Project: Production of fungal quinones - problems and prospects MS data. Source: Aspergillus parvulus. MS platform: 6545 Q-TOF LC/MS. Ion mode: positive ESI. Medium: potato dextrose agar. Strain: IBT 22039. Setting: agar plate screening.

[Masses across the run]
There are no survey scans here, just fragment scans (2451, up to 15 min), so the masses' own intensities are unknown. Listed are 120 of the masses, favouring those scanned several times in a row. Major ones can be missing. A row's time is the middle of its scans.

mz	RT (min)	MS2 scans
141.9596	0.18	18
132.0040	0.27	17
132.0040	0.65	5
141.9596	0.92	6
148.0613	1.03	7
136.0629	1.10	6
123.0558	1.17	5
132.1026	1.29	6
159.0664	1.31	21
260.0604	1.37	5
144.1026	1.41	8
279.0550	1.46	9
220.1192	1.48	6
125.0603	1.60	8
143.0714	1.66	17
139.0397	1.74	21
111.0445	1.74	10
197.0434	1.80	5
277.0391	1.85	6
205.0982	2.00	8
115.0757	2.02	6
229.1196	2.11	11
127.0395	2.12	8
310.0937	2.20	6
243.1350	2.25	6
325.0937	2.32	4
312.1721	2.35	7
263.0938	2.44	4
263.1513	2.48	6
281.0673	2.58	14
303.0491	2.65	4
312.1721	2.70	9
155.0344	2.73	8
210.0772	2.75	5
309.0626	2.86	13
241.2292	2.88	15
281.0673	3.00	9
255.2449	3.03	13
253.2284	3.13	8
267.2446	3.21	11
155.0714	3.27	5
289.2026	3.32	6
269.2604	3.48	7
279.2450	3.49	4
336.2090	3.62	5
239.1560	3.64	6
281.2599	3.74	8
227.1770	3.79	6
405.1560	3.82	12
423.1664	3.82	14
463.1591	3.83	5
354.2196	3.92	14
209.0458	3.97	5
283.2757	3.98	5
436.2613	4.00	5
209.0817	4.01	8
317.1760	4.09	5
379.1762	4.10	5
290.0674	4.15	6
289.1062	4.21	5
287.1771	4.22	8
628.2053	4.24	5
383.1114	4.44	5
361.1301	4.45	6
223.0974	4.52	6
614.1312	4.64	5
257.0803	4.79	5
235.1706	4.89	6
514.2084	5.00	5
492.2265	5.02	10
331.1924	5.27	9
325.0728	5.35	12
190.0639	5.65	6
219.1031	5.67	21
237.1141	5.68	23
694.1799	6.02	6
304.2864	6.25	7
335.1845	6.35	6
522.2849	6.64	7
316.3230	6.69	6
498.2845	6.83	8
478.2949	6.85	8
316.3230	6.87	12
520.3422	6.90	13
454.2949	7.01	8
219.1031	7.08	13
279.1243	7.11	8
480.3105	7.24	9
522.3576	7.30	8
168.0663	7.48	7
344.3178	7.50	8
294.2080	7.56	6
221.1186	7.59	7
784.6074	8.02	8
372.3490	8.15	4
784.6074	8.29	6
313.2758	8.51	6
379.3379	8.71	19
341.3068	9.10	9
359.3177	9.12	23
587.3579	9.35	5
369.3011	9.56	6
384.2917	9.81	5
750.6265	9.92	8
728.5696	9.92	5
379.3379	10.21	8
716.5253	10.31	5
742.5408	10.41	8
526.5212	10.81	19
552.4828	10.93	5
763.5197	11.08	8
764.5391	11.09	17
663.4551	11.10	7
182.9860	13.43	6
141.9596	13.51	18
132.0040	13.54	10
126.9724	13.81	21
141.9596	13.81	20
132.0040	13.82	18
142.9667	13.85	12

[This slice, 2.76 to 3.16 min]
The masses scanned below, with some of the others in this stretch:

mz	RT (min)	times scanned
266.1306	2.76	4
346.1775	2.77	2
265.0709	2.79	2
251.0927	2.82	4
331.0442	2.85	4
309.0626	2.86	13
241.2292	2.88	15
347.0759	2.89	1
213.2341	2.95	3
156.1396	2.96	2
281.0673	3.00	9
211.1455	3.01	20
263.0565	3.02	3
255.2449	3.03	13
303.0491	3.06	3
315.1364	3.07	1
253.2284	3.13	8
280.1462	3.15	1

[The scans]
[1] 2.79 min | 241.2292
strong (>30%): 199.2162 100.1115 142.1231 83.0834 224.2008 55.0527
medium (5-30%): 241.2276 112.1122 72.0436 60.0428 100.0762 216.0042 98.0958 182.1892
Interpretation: Likely formula C14H28N2O ([M+H]+, ion C14H29N2O+). A better scan would help confirm this.
Annotated peaks: 72.0436: C3H6NO+ | 98.0958: C6H12N+ | 100.1115: C6H14N+ | 112.1122: C7H14N+ | 182.1892: C12H24N+ (C2H5NO lost) | 199.2162: C12H27N2+ (C2H2O lost) | 241.2276: C14H29N2O+ precursor

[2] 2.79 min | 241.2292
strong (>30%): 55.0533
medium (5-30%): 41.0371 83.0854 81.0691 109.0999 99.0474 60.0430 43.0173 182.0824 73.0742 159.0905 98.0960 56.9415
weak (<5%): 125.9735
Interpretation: Ion formula probably C14H29N2O+.
Annotated peaks: 43.0173: C2H3O+ | 55.0533: C4H7+ | 60.0430: C2H6NO+ | 81.0691: C6H9+ | 83.0854: C6H11+ | 98.0960: C6H12N+ | 109.0999: C8H13+

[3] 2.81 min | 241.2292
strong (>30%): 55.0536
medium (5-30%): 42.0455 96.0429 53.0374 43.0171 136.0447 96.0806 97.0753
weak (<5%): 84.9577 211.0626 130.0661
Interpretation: Likely formula C14H28N2O ([M+H]+, ion C14H29N2O+). A better scan would help confirm this.
Annotated peaks: 43.0171: C2H3O+ | 53.0374: C4H5+ | 55.0536: C4H7+ | 96.0429: C5H6NO+ | 96.0806: C6H10N+ | 97.0753: C5H9N2+

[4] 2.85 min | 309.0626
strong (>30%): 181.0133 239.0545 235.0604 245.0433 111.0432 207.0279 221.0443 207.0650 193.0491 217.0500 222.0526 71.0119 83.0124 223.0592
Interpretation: Ion formula probably C14H13O8+.
Annotated peaks: 71.0119: C3H3O2+ | 83.0124: C4H3O2+ | 111.0432: C6H7O2+ | 193.0491: C10H9O4+ | 207.0279: C10H7O5+ | 223.0592: C11H11O5+ (C3H2O3 lost) | 239.0545: C11H11O6+ (C3H2O2 lost) | 245.0433: C13H9O5+ (CH2O2 + H2O lost)

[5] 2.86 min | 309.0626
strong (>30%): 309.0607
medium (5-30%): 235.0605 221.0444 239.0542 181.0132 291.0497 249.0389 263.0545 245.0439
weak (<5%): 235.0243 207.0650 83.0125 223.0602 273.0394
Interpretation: Neutral losses: CH2O2 to 263.0545, C2H4O2 to 249.0389, CH2O2 + H2O to 245.0439. Fragments with one fitting formula: 83.0125 C4H3O2+. Candidate ion formulas, none certain: C15H9N4O4+, score 0.11.

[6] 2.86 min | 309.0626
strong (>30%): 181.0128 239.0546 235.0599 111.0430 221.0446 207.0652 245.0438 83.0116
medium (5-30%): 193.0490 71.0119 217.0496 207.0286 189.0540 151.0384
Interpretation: Ion formula probably C14H13O8+.
Annotated peaks: 71.0119: C3H3O2+ | 83.0116: C4H3O2+ | 111.0430: C6H7O2+ | 151.0384: C8H7O3+ | 181.0128: C8H5O5+ | 189.0540: C11H9O3+ | 193.0490: C10H9O4+ | 207.0286: C10H7O5+ | 239.0546: C11H11O6+ (C3H2O2 lost) | 245.0438: C13H9O5+ (CH2O2 + H2O lost)

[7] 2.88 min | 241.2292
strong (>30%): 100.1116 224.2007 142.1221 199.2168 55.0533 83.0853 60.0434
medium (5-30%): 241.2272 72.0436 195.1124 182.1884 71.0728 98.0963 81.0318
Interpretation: Likely formula C14H28N2O ([M+H]+, ion C14H29N2O+).
Annotated peaks: 55.0533: C4H7+ | 60.0434: C2H6NO+ | 72.0436: C3H6NO+ | 83.0853: C6H11+ | 98.0963: C6H12N+ | 100.1116: C6H14N+ | 142.1221: C8H16NO+ (C6H13N lost) | 182.1884: C12H24N+ (C2H5NO lost) | 241.2272: C14H29N2O+ precursor

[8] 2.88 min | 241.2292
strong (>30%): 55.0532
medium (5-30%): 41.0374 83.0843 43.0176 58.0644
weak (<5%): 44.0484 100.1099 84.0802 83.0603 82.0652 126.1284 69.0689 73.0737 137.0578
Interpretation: Ion formula probably C14H29N2O+.
Annotated peaks: 41.0374: C3H5+ | 43.0176: C2H3O+ | 44.0484: C2H6N+ | 55.0532: C4H7+ | 58.0644: C3H8N+ | 83.0843: C6H11+

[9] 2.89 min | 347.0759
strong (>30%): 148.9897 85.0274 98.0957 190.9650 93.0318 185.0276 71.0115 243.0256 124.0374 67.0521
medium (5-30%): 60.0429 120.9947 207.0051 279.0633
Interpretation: Fragments with one fitting formula: 98.0957 C6H12N+, 85.0274 C4H5O2+, 71.0115 C3H3O2+, 60.0429 C2H6NO+.

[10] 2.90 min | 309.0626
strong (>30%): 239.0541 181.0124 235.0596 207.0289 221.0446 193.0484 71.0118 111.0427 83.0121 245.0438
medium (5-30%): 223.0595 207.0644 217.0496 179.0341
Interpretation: Ion formula probably C14H13O8+.
Annotated peaks: 71.0118: C3H3O2+ | 83.0121: C4H3O2+ | 111.0427: C6H7O2+ | 181.0124: C8H5O5+ | 193.0484: C10H9O4+ | 207.0644: C11H11O4+ | 223.0595: C11H11O5+ (C3H2O3 lost) | 235.0596: C12H11O5+ (C2H2O3 lost) | 239.0541: C11H11O6+ (C3H2O2 lost) | 245.0438: C13H9O5+ (CH2O2 + H2O lost)

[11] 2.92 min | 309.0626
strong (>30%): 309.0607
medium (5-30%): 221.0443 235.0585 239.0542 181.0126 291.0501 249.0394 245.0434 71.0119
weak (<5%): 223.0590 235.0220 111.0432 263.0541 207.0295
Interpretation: Neutral losses: CH2O2 to 263.0541, CH2O2 + H2O to 245.0434, C2H2O3 to 235.0585, C3H2O3 to 223.0590. Fragments with one fitting formula: 71.0119 C3H3O2+. Candidate ion formulas, none certain: C15H9N4O4+, score 0.12.

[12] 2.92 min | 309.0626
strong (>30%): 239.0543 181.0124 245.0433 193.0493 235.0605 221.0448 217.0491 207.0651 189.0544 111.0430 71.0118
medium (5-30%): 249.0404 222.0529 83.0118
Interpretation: Ion formula probably C14H13O8+.
Annotated peaks: 71.0118: C3H3O2+ | 83.0118: C4H3O2+ | 111.0430: C6H7O2+ | 181.0124: C8H5O5+ | 189.0544: C11H9O3+ | 193.0493: C10H9O4+ | 217.0491: C12H9O4+ (C2H4O4 lost) | 239.0543: C11H11O6+ (C3H2O2 lost) | 245.0433: C13H9O5+ (CH2O2 + H2O lost)

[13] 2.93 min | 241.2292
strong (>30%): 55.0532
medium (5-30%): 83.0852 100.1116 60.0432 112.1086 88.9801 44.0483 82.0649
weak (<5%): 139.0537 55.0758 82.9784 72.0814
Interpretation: Ion formula probably C14H29N2O+.
Annotated peaks: 44.0483: C2H6N+ | 55.0532: C4H7+ | 60.0432: C2H6NO+ | 82.0649: C5H8N+ | 83.0852: C6H11+ | 100.1116: C6H14N+

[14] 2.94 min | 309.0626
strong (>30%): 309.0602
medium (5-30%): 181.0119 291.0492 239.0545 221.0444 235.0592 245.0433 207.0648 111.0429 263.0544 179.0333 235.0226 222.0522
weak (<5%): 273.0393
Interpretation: Ion formula probably C14H13O8+.
Annotated peaks: 111.0429: C6H7O2+ | 179.0333: C9H7O4+ | 181.0119: C8H5O5+ | 207.0648: C11H11O4+ | 235.0226: C11H7O6+ (C3H6O2 lost) | 235.0592: C12H11O5+ (C2H2O3 lost) | 239.0545: C11H11O6+ (C3H2O2 lost) | 245.0433: C13H9O5+ (CH2O2 + H2O lost) | 263.0544: C13H11O6+ (CH2O2 lost) | 291.0492: C14H11O7+ (H2O lost) | 309.0602: C14H13O8+ precursor

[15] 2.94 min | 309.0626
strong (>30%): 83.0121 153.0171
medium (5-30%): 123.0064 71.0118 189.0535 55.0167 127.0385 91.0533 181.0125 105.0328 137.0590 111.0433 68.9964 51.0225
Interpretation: Likely formula C14H12O8 ([M+H]+, ion C14H13O8+).
Annotated peaks: 51.0225: C4H3+ | 55.0167: C3H3O+ | 68.9964: C3HO2+ | 71.0118: C3H3O2+ | 83.0121: C4H3O2+ | 91.0533: C7H7+ | 105.0328: C7H5O+ | 111.0433: C6H7O2+ | 127.0385: C6H7O3+ | 137.0590: C8H9O2+ | 153.0171: C7H5O4+ | 181.0125: C8H5O5+ | 189.0535: C11H9O3+

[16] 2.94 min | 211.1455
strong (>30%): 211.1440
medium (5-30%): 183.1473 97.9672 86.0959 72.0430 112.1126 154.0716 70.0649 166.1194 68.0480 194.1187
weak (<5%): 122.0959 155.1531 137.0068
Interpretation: [M+H]+ of C11H18N2O2; a weak lead is Cyclo(proline-leucine), CC(C)CC1NC(=O)C2CCCN2C1=O or something close to it. Likely class: Carboxylic acids and derivatives.
Annotated peaks: 68.0480: C4H6N+ | 70.0649: C4H8N+ | 72.0430: C3H6NO+ | 86.0959: C5H12N+ | 122.0959: C8H12N+ (C3H7NO2 lost) | 154.0716: C7H10N2O2+• | 155.1531: C9H19N2+ (C2O2 lost) | 183.1473: C10H19N2O+ (CO lost) | 211.1440: C11H19N2O2+ precursor
Chance of each structure for C11H18N2O2 [M+H]+: Cyclo(proline-leucine), CC(C)CC1NC(=O)C2CCCN2C1=O, p=33% | something else, p=67%

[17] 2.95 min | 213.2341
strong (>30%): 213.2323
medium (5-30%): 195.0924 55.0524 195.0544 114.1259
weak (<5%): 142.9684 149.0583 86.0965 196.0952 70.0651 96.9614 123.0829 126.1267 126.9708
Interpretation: Fragments with one fitting formula: 86.0965 C5H12N+, 70.0651 C4H8N+.

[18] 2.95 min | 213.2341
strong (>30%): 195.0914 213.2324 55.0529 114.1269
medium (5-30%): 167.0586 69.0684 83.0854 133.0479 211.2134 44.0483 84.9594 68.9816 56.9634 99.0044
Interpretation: Fragments with one fitting formula: 83.0854 C6H11+.

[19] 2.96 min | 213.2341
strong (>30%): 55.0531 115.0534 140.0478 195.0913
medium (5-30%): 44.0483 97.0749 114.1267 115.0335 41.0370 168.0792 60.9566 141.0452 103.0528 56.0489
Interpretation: Ion formula probably C13H29N2+.

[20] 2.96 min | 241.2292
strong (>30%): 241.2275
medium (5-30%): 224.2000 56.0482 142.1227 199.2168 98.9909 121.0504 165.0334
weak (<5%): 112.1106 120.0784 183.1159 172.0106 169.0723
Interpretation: Neutral losses: NH3 to 224.2000, C2H2O to 199.2168.

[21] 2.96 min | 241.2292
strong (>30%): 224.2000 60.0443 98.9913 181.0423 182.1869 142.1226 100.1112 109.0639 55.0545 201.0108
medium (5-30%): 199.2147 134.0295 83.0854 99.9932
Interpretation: Ion formula probably C14H29N2O+.
Annotated peaks: 55.0545: C4H7+ | 60.0443: C2H6NO+ | 83.0854: C6H11+ | 100.1112: C6H14N+ | 109.0639: C7H9O+ | 142.1226: C8H16NO+ (C6H13N lost) | 199.2147: C12H27N2+ (C2H2O lost) | 224.2000: C14H26NO+ (NH3 lost)

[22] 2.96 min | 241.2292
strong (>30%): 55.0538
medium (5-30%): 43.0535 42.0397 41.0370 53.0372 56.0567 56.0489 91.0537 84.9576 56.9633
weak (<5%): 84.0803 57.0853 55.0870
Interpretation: Likely formula C14H28N2O ([M+H]+, ion C14H29N2O+). A better scan would help confirm this.
Annotated peaks: 43.0535: C3H7+ | 53.0372: C4H5+ | 55.0538: C4H7+ | 56.0489: C3H6N+ | 91.0537: C7H7+

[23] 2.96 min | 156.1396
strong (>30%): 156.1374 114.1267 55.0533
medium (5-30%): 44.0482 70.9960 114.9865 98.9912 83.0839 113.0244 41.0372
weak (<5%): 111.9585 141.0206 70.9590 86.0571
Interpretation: Likely formula C9H17NO ([M+H]+, ion C9H18NO+).
Annotated peaks: 44.0482: C2H6N+ | 55.0533: C4H7+ | 114.1267: C7H16N+ (C2H2O lost) | 156.1374: C9H18NO+ precursor

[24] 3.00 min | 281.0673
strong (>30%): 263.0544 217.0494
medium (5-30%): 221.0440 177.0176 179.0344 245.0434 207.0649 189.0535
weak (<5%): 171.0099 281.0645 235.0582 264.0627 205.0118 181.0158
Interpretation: Likely formula C13H12O7 ([M+H]+, ion C13H13O7+).
Annotated peaks: 177.0176: C9H5O4+ | 189.0535: C11H9O3+ (C2H4O4 lost) | 207.0649: C11H11O4+ (C2H2O3 lost) | 221.0440: C11H9O5+ (C2H4O2 lost) | 245.0434: C13H9O5+ (2 H2O lost) | 263.0544: C13H11O6+ (H2O lost) | 281.0645: C13H13O7+ precursor

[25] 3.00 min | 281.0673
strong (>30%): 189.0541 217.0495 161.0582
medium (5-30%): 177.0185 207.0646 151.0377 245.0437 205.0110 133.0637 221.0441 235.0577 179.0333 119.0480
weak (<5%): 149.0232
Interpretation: Likely formula C13H12O7 ([M+H]+, ion C13H13O7+).
Annotated peaks: 119.0480: C8H7O+ | 133.0637: C9H9O+ | 149.0232: C8H5O3+ | 151.0377: C8H7O3+ | 161.0582: C10H9O2+ | 179.0333: C9H7O4+ | 189.0541: C11H9O3+ (C2H4O4 lost) | 207.0646: C11H11O4+ (C2H2O3 lost) | 221.0441: C11H9O5+ (C2H4O2 lost) | 235.0577: C12H11O5+ (CH2O2 lost) | 245.0437: C13H9O5+ (2 H2O lost)

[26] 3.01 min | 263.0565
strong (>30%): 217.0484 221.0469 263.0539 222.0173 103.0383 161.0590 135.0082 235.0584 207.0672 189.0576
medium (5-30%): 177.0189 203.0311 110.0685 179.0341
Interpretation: Appears at about the same time as scan 24, and the two masses fit one molecule, C13H12O7, as [M+H]+ there and [M+H-H2O]+ here. So this ion is probably C13H11O6+.

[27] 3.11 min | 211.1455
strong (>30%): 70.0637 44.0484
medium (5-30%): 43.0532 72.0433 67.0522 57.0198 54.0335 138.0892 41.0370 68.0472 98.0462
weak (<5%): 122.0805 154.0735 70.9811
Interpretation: [M+H]+ of C11H18N2O2; a weak lead is Cyclo(proline-leucine), CC(C)CC1NC(=O)C2CCCN2C1=O or something close to it. Likely class: Carboxylic acids and derivatives.
Annotated peaks: 43.0532: C3H7+ | 44.0484: C2H6N+ | 54.0335: C3H4N+ | 70.0637: C4H8N+ | 72.0433: C3H6NO+

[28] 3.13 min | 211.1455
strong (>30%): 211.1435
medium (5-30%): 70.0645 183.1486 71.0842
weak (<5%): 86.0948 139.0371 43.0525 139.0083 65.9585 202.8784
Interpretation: [M+H]+ of C11H18N2O2; a weak lead is Cyclo(proline-leucine), CC(C)CC1NC(=O)C2CCCN2C1=O or something close to it. Likely class: Carboxylic acids and derivatives.
Annotated peaks: 70.0645: C4H8N+ | 71.0842: C5H11+ | 86.0948: C5H12N+ | 183.1486: C10H19N2O+ (CO lost) | 211.1435: C11H19N2O2+ precursor

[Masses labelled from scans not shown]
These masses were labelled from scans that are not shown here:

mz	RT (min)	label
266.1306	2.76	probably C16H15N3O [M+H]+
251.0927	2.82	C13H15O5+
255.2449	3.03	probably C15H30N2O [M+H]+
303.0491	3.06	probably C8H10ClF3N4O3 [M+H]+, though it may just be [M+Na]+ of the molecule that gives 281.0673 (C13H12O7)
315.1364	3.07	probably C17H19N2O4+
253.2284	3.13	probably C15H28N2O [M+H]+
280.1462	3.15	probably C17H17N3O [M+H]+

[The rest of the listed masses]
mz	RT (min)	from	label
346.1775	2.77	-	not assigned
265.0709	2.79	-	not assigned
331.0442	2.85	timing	probably [M+Na]+ of the molecule that gives 309.0626 (C14H12O8)
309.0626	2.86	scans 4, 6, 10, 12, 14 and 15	probably C14H12O8 [M+H]+
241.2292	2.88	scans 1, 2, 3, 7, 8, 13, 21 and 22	probably C14H28N2O [M+H]+
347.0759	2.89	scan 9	not assigned
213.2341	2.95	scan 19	tentatively C13H29N2+
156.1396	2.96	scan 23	probably C9H17NO [M+H]+
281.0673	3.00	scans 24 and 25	probably C13H12O7 [M+H]+
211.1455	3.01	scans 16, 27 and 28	tentatively Cyclo(proline-leucine) or an isomer, C11H18N2O2 [M+H]+
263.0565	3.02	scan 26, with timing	probably [M+H-H2O]+ of the molecule that gives 281.0673 (C13H12O7)

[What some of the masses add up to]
- At 2.86 min, 2 masses probably come from one molecule, C14H12O8: 309.0626 [M+H]+ and 331.0442 [M+Na]+.
- At 3.00 min, 2 masses probably come from one molecule, C13H12O7: 281.0673 [M+H]+ and 263.0565 [M+H-H2O]+.